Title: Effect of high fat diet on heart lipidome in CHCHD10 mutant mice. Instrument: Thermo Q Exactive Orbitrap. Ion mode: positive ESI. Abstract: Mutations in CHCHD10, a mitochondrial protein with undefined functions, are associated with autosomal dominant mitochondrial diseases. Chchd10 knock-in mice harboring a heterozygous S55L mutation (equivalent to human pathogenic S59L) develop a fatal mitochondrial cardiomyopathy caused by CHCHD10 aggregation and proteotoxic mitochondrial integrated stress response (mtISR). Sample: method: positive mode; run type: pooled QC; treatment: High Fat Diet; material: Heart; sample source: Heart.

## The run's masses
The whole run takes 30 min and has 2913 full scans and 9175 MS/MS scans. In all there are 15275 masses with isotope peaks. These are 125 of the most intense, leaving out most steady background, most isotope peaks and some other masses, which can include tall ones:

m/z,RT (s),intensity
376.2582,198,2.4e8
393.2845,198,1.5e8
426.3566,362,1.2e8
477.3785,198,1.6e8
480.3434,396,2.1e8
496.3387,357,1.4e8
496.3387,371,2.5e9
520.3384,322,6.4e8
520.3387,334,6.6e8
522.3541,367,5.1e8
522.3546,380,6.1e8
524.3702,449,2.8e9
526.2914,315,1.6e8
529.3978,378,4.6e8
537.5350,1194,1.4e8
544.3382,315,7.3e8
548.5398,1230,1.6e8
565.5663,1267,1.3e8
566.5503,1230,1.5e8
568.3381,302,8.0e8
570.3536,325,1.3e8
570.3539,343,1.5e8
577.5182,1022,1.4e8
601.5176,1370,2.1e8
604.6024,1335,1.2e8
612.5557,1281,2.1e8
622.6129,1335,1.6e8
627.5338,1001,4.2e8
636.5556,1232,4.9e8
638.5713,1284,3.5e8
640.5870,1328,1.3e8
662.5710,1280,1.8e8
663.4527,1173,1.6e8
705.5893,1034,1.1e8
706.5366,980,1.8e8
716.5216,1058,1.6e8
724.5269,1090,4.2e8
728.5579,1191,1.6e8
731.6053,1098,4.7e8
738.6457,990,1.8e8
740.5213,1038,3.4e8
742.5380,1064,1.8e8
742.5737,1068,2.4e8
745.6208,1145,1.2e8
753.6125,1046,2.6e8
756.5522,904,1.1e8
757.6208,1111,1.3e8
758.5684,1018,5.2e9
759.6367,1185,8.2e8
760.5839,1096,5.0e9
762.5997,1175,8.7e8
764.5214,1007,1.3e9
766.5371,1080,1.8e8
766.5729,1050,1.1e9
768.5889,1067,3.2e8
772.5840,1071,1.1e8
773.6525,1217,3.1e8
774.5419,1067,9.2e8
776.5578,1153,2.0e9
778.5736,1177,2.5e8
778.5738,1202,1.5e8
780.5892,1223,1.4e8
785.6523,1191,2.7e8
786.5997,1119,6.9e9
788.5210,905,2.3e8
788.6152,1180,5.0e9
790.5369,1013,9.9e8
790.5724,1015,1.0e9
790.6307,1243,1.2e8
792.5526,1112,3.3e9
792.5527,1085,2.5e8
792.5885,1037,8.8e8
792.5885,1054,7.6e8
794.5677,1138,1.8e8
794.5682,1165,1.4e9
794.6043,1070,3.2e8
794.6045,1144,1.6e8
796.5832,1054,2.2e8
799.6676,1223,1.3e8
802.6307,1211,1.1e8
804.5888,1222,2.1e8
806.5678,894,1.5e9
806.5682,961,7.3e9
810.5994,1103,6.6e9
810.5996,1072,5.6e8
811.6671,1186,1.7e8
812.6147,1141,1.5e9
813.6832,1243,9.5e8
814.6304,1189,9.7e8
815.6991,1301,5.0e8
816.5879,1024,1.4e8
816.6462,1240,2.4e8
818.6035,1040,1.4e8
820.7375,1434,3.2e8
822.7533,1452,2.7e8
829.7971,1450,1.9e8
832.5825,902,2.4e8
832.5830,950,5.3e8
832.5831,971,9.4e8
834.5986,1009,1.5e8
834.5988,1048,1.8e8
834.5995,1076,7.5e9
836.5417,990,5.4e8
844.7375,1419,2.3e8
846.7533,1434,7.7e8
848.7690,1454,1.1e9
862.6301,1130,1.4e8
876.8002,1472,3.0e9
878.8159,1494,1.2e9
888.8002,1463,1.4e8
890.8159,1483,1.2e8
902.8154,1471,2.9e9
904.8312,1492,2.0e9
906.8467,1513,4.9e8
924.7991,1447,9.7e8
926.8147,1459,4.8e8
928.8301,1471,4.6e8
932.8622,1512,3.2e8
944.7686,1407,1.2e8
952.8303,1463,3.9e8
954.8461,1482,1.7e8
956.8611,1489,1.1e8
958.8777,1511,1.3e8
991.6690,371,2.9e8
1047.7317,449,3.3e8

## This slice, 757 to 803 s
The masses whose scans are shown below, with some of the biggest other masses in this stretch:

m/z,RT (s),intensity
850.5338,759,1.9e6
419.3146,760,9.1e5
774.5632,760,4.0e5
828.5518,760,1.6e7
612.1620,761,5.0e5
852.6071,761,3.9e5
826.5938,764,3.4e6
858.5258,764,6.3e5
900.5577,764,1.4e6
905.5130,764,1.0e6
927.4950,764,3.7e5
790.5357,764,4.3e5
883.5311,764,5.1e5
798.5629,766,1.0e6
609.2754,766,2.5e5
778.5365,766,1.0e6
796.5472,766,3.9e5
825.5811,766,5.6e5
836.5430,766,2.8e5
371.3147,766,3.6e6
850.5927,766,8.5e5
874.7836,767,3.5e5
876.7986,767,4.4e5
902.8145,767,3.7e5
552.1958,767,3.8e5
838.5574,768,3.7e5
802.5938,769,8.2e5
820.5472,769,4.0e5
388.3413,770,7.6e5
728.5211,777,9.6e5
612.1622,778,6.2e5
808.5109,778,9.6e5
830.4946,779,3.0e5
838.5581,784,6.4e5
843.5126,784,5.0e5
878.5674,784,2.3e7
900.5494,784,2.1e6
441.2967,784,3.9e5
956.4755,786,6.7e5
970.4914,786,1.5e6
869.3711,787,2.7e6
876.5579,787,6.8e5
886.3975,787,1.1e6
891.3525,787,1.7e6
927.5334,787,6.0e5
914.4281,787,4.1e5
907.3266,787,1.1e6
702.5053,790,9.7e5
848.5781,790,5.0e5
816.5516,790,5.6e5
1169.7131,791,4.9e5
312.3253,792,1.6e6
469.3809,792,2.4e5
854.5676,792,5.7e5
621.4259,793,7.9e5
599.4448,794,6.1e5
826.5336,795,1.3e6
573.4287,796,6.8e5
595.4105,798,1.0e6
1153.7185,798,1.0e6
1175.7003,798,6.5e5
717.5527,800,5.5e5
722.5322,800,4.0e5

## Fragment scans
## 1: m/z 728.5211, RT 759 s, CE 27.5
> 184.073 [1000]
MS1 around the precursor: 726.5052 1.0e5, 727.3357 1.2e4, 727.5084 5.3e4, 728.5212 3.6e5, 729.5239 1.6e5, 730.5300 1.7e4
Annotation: [M+H]+ of PC 32:3, C40H74NO8P. Estimated probability 0.97.

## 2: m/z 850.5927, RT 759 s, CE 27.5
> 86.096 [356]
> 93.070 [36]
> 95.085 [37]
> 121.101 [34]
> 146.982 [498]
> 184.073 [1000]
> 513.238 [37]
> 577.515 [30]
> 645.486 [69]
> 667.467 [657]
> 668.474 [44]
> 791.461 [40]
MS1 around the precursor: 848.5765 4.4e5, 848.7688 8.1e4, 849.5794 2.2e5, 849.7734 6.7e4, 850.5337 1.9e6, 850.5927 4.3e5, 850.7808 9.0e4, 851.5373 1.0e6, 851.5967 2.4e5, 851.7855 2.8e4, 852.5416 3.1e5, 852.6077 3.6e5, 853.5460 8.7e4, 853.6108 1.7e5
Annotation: C48H85NO9P+; most likely C48H84NO9P as [M+H]+. No structure assigned. Estimated probability 0.83. Class: Glycerophospholipids. A better scan would help confirm this. The spectrum may be mixed.
Peaks: 667.467: C38H68O7P+; 645.486: C36H70O7P+; 86.096: C5H12N+

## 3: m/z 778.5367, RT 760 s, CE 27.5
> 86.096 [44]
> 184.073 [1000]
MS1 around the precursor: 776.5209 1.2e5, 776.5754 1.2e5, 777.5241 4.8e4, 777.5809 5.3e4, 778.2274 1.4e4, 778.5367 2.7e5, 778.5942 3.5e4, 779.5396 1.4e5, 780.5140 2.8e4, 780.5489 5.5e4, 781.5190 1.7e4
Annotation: Fragments are those of a phosphatidylcholine. Mass fits PC 36:6, C44H76NO8P, as [M+H]+. Only the total of carbons and double bonds is known.
Peaks: 86.096: C5H12N+

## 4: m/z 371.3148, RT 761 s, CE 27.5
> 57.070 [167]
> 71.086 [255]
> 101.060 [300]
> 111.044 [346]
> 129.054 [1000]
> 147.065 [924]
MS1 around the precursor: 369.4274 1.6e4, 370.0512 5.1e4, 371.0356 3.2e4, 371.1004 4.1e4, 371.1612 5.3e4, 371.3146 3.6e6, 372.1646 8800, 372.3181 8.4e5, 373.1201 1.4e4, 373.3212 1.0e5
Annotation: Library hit: Di(2-ethylhexyl) adipate; C22H42O4; [M+H]+; CCCCC(CC)COC(=O)CCCCC(=O)OCC(CC)CCCC.
Peaks: 147.065: C6H11O4+; 129.054: C6H9O3+; 111.044: C6H7O2+; 101.060: C5H9O2+; 71.086: C5H11+; 57.070: C4H9+

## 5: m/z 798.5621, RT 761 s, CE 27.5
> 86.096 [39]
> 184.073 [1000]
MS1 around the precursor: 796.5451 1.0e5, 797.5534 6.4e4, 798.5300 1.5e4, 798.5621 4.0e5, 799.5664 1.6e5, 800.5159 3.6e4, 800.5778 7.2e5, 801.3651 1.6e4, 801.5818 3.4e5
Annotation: [M+H]+ of PC 36:4;O, C44H80NO9P. Estimated probability 0.98.

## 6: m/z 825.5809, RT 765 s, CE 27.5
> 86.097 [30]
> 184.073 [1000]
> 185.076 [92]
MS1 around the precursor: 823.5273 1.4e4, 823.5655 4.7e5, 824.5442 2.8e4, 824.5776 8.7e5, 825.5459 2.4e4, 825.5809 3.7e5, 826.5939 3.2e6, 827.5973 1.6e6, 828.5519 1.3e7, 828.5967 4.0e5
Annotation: Probably PC 38:5;O, C46H82NO9P, as [M+H]+. The selected precursor is its M+1 isotope peak. Estimated probability 0.86.

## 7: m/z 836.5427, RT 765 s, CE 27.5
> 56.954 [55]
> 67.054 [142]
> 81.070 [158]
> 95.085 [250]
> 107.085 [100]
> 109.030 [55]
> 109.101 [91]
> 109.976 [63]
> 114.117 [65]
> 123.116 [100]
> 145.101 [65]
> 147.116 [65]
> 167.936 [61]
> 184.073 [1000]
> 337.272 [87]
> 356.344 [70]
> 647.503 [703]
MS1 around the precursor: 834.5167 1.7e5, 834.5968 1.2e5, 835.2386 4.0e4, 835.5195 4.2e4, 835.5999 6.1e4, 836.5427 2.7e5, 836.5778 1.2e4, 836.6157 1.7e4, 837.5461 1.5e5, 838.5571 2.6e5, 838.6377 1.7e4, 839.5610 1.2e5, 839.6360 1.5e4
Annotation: Fragments are those of a phosphatidylglycerol (or its isomer BMP). Mass fits PG 40:8, C46H75O10P, as [M+NH4]+.
Peaks: 337.272: C21H37O3+; 147.116: C11H15+; 145.101: C11H13+; 123.116: C9H15+; 109.101: C8H13+; 107.085: C8H11+; 95.085: C7H11+; 81.070: C6H9+; 67.054: C5H7+

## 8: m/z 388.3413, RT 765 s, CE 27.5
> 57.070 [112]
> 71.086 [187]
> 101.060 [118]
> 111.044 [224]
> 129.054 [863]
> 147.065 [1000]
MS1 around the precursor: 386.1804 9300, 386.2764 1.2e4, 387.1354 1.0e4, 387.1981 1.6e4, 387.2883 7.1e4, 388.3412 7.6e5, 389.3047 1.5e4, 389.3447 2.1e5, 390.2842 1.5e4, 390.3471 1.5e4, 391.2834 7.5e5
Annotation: The ion is C22H46NO4+. Estimated probability 1.00. Class: Fatty Acyls.
Peaks: 147.065: C6H11O4+; 129.054: C6H9O3+; 111.044: C6H7O2+; 101.060: C5H9O2+; 71.086: C5H11+; 57.070: C4H9+

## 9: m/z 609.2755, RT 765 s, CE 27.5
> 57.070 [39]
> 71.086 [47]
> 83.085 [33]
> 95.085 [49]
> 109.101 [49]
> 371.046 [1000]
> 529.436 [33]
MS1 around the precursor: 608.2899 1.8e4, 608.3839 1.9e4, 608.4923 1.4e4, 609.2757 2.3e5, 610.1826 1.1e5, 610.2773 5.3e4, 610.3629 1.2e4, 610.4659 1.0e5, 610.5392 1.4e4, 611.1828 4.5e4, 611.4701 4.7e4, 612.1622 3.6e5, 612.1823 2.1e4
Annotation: Ranked ion formulas (unconfirmed): C35H40F3N2O2S+, score 0.33.

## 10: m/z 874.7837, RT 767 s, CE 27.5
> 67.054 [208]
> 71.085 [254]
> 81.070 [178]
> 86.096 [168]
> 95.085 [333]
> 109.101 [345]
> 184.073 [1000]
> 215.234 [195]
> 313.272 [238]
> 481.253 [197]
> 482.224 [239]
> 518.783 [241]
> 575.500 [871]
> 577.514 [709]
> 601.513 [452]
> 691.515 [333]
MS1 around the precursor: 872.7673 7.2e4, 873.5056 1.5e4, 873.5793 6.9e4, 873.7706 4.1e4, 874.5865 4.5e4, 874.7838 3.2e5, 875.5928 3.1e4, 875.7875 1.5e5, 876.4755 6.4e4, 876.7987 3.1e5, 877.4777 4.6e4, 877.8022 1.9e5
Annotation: By mass alone: 109.101 C8H13+, 95.085 C7H11+, 86.096 C5H12N+, 81.070 C6H9+, 71.085 C5H11+, 67.054 C5H7+.

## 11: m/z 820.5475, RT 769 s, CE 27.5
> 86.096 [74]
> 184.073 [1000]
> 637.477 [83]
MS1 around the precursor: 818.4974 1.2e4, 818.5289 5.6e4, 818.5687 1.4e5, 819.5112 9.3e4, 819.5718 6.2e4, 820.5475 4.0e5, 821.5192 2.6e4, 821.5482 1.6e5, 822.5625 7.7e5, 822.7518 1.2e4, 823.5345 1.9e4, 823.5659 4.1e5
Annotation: Probably PC 38:7;O, C46H78NO9P, as [M+H]+. Estimated probability 0.88.
Peaks: 86.096: C5H12N+

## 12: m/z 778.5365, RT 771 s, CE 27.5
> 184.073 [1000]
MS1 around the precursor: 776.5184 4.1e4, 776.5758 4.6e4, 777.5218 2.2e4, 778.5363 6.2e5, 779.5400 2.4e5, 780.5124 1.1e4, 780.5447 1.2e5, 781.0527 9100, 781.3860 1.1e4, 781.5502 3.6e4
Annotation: C44H77NO8P+; most likely C44H76NO8P as [M+H]+. No structure assigned. Estimated probability 0.92. Class: Glycerophospholipids.

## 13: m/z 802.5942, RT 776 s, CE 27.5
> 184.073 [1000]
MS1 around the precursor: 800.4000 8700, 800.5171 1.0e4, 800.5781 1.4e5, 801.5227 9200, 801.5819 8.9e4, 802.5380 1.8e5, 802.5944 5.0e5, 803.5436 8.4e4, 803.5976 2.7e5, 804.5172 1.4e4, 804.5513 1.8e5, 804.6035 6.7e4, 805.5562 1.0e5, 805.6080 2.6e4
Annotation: Probably PC 36:2;O, C44H84NO9P, as [M+H]+. Estimated probability 0.84.

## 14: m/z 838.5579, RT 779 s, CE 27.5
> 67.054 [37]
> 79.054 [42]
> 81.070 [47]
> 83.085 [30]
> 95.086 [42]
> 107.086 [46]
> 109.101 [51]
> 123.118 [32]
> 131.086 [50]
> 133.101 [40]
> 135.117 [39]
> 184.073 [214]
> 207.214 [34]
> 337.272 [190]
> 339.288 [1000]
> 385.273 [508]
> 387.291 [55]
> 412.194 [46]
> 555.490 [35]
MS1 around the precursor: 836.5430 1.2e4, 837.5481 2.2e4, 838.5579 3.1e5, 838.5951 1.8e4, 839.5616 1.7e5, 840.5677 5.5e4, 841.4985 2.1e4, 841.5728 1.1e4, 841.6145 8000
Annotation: C46H81NO10P+; most likely C46H80NO10P as [M+H]+. No structure assigned. Estimated probability 0.93.
Peaks: 387.291: C25H39O3+; 385.273: C25H37O3+; 339.288: C21H39O3+; 133.101: C10H13+; 131.086: C10H11+; 109.101: C8H13+; 107.086: C8H11+; 95.086: C7H11+; 81.070: C6H9+; 79.054: C6H7+

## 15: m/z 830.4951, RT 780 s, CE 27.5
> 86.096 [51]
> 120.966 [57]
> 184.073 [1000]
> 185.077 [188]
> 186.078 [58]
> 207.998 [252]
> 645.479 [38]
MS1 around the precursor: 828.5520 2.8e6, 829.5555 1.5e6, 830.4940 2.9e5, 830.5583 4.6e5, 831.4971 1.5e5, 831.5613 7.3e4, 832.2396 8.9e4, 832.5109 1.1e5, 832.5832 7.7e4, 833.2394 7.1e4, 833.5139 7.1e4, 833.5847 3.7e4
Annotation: The ion is C44H74NNaO10P+. This ion alone may not settle the call. Estimated probability 0.91.
Peaks: 207.998: C3H8NNaO6P+; 86.096: C5H12N+

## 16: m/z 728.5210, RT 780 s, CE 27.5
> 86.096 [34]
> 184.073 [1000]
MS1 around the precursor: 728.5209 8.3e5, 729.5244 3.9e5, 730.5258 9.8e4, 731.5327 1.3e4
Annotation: [M+H]+ of PC 32:3, C40H74NO8P. Estimated probability 0.97.

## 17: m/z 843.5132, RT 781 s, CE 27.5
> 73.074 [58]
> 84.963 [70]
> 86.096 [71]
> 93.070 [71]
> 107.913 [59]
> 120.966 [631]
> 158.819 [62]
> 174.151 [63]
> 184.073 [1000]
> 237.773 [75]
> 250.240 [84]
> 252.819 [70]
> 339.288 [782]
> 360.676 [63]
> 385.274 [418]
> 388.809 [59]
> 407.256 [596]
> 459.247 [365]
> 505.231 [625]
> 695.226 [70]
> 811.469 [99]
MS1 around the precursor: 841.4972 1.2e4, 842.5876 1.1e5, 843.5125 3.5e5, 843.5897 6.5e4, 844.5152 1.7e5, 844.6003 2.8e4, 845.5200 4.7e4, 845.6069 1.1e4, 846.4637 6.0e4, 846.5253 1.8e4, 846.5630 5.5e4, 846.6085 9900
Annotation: By mass alone: 93.070 C7H9+, 86.096 C5H12N+.

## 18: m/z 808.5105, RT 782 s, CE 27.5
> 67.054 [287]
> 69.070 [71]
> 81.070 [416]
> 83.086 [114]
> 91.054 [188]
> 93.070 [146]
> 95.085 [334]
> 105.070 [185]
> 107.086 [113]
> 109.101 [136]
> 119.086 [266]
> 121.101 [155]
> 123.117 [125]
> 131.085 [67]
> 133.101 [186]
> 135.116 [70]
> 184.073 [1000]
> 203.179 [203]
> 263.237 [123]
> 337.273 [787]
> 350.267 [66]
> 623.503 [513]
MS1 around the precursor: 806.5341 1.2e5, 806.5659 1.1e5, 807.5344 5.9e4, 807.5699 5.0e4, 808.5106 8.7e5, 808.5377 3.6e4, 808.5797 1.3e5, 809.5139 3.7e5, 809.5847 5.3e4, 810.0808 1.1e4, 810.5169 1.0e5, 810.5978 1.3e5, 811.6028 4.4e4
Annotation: Fragments are those of a phosphatidylserine. Mass fits PS 38:6, C44H74NO10P, as [M+H]+.
Peaks: 337.273: C21H37O3+; 263.237: C18H31O+; 203.179: C15H23+; 135.116: C10H15+; 133.101: C10H13+; 131.085: C10H11+; 123.117: C9H15+; 121.101: C9H13+; 119.086: C9H11+; 109.101: C8H13+; 107.086: C8H11+; 105.070: C8H9+; 95.085: C7H11+; 93.070: C7H9+; 91.054: C7H7+; 83.086: C6H11+; 81.070: C6H9+; 69.070: C5H9+; 67.054: C5H7+

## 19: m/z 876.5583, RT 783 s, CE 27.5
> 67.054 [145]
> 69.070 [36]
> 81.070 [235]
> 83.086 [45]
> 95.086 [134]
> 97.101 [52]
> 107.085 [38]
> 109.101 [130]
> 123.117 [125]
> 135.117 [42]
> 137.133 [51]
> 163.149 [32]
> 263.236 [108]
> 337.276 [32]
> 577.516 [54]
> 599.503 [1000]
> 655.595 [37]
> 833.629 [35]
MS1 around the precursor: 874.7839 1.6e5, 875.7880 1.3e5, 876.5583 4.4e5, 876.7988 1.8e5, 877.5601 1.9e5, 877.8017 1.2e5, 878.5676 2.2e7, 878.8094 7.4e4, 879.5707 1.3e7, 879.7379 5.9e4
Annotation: Level 3: PI 36:4 | C45H79O13P | [M+NH4]+.
Peaks: 599.503: C39H67O4+; 577.516: C37H69O4+; 263.236: C18H31O+; 137.133: C10H17+; 135.117: C10H15+; 123.117: C9H15+; 109.101: C8H13+; 97.101: C7H13+; 95.086: C7H11+; 83.086: C6H11+; 81.070: C6H9+; 67.054: C5H7+

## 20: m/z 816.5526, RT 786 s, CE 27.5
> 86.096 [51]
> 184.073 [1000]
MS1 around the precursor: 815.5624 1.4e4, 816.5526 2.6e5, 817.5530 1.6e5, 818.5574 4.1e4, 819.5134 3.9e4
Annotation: The ion is C47H79NO8P+. Estimated probability 0.93. Class: Glycerophospholipids.
Peaks: 86.096: C5H12N+

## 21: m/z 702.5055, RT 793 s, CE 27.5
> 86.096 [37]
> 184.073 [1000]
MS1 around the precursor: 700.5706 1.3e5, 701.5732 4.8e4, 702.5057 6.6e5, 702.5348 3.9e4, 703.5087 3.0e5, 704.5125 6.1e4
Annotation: C38H73NO8P+; most likely C38H72NO8P as [M+H]+. No structure assigned. Estimated probability 0.88.

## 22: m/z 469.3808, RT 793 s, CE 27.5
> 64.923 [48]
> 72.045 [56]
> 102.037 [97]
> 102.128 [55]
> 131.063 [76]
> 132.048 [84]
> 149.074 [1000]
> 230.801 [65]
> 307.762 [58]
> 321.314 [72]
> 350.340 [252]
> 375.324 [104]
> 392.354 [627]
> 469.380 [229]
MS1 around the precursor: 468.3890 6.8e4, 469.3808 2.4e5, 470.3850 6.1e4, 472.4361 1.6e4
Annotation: Ranked ion formulas (unconfirmed): C27H53N2O2S+, score 0.40. By mass alone: 102.128 C6H16N+, 72.045 C3H6NO+.

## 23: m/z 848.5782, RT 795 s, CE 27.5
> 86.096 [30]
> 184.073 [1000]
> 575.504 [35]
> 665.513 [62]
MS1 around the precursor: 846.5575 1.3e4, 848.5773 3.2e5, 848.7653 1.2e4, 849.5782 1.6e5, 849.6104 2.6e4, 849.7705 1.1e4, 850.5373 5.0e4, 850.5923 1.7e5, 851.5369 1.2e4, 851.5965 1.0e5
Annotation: C48H83NO9P+; most likely C48H82NO9P as [M+H]+. No structure assigned. Estimated probability 0.90.

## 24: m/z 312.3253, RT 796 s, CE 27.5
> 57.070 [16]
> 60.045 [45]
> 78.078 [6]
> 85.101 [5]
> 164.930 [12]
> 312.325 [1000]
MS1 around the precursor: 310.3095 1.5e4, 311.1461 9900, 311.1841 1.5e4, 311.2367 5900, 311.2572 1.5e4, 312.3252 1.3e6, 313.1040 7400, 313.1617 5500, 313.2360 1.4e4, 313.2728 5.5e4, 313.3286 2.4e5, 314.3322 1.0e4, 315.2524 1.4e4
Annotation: The ion is C20H42NO+. Estimated probability 0.99.
Chance of each structure for C20H41NO [M+H]+: N-octadecylacetamide, CCCCCCCCCCCCCCCCCCNC(C)=O (0.24); 2-octadecan-2-yloxazetidine, CCCCCCCCCCCCCCCCC(C)N1CCO1 (0.04); something else (0.72)
Peaks: 312.325: C20H42NO+ (precursor); 85.101: C6H13+; 60.045: C2H6NO+; 57.070: C4H9+

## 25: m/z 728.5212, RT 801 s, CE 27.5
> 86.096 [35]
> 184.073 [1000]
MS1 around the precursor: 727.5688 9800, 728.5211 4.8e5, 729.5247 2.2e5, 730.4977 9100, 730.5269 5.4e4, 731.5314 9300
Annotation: [M+H]+ of PC 32:3, C40H74NO8P. Estimated probability 0.97.

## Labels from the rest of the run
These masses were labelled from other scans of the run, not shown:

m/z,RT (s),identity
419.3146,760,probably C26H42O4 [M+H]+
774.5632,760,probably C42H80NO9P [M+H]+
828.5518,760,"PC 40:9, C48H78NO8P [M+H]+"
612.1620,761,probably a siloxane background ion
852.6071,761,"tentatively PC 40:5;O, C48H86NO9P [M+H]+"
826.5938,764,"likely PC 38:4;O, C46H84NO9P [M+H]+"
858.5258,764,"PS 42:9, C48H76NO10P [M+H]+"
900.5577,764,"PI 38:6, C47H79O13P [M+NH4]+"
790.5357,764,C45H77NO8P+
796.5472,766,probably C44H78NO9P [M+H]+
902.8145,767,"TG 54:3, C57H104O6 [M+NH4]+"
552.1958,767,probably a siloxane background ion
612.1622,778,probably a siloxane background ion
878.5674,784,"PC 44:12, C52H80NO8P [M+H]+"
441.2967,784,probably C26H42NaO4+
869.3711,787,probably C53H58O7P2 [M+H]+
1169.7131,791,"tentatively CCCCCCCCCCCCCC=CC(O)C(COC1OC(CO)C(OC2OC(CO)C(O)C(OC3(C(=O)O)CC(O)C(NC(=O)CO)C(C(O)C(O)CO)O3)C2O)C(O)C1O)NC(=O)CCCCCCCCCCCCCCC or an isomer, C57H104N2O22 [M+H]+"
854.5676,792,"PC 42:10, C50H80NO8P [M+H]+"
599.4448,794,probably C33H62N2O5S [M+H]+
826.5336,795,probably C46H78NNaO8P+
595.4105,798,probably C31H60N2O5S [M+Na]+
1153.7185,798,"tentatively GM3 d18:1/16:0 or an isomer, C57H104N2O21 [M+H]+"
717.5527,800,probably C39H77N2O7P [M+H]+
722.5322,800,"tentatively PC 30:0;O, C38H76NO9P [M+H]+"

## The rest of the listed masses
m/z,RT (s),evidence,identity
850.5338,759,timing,probably [M+Na]+ of the molecule that gives 828.5518 (PC 40:9)
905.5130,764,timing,probably [M+Na]+ of the molecule that gives 900.5577 (PI 38:6)
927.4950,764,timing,probably [M+2Na-H]+ of the molecule that gives 900.5577 (PI 38:6)
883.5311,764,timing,probably [M+H]+ of the molecule that gives 900.5577 (PI 38:6)
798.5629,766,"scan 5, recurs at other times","PC 36:4;O, C44H80NO9P [M+H]+ (perhaps background, or a peak's tail)"
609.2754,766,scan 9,no label
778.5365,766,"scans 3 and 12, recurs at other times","PC 36:6, C44H76NO8P [M+H]+ (perhaps background, or a peak's tail)"
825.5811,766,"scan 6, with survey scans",probably an isotope peak of 824.5774
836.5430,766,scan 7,"PG 40:8 or its isomer BMP, C46H75O10P [M+NH4]+"
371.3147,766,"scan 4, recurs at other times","putatively Di(2-ethylhexyl) adipate, C22H42O4 [M+H]+, usually a lab contaminant (perhaps background, or a peak's tail)"
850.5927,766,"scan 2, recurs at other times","probably C48H84NO9P [M+H]+ (the spectrum may be mixed) (perhaps background, or a peak's tail)"
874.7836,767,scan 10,no label
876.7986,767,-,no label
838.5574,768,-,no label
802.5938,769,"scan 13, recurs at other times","likely PC 36:2;O, C44H84NO9P [M+H]+ (perhaps background, or a peak's tail)"
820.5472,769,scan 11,"likely PC 38:7;O, C46H78NO9P [M+H]+"
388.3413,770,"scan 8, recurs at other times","C22H46NO4+ (perhaps background, or a peak's tail)"
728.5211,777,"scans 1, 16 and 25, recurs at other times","PC 32:3, C40H74NO8P [M+H]+ (perhaps background, or a peak's tail)"
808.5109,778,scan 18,"PS 38:6, C44H74NO10P [M+H]+"
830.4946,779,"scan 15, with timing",probably [M+Na]+ of the molecule that gives 808.5109 (PS 38:6)
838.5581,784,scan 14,probably C46H80NO10P [M+H]+
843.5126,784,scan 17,no label
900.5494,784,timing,probably [M+Na]+ of the molecule that gives 878.5674 (PC 44:12)
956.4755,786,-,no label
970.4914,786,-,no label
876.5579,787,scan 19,"PI 36:4, C45H79O13P [M+NH4]+"
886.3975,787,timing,probably [M+NH4]+ of the molecule that gives 869.3711 (C53H58O7P2)
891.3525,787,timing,probably [M+Na]+ of the molecule that gives 869.3711 (C53H58O7P2)
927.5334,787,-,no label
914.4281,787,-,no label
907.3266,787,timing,probably [M+K]+ of the molecule that gives 869.3711 (C53H58O7P2)
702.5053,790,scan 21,probably C38H72NO8P [M+H]+
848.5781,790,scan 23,probably C48H82NO9P [M+H]+
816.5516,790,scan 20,C47H79NO8P+
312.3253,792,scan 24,C20H42NO+
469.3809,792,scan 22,no label
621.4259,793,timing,probably [M+Na]+ of the molecule that gives 599.4448 (C33H62N2O5S)
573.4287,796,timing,probably [M+H]+ of the molecule that gives 595.4105 (C31H60N2O5S)
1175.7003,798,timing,probably [M+Na]+ of the molecule that gives 1153.7185 (tentatively GM3 d18:1/16:0 or an isomer)

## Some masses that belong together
- At 760 s, 2 masses probably come from one molecule, PC 40:9 (C48H78NO8P): 828.5518 [M+H]+ and 850.5338 [M+Na]+.
- At 764 s, 4 masses probably come from one molecule, PI 38:6 (C47H79O13P): 900.5577 [M+NH4]+, 883.5311 [M+H]+, 905.5130 [M+Na]+ and 927.4950 [M+2Na-H]+.
- At 778 s, 2 masses probably come from one molecule, PS 38:6 (C44H74NO10P): 808.5109 [M+H]+ and 830.4946 [M+Na]+.
- At 784 s, 2 masses probably come from one molecule, PC 44:12 (C52H80NO8P): 878.5674 [M+H]+ and 900.5494 [M+Na]+.
- At 787 s, 4 masses probably come from one molecule, C53H58O7P2: 869.3711 [M+H]+, 891.3525 [M+Na]+, 886.3975 [M+NH4]+ and 907.3266 [M+K]+.
- At 794 s, 2 masses probably come from one molecule, C33H62N2O5S: 599.4448 [M+H]+ and 621.4259 [M+Na]+.
- At 798 s, 2 masses probably come from one molecule, C31H60N2O5S: 595.4105 [M+Na]+ and 573.4287 [M+H]+.
- At 798 s, 2 masses probably come from one molecule, tentatively GM3 d18:1/16:0 or an isomer (C57H104N2O21): 1153.7185 [M+H]+ and 1175.7003 [M+Na]+.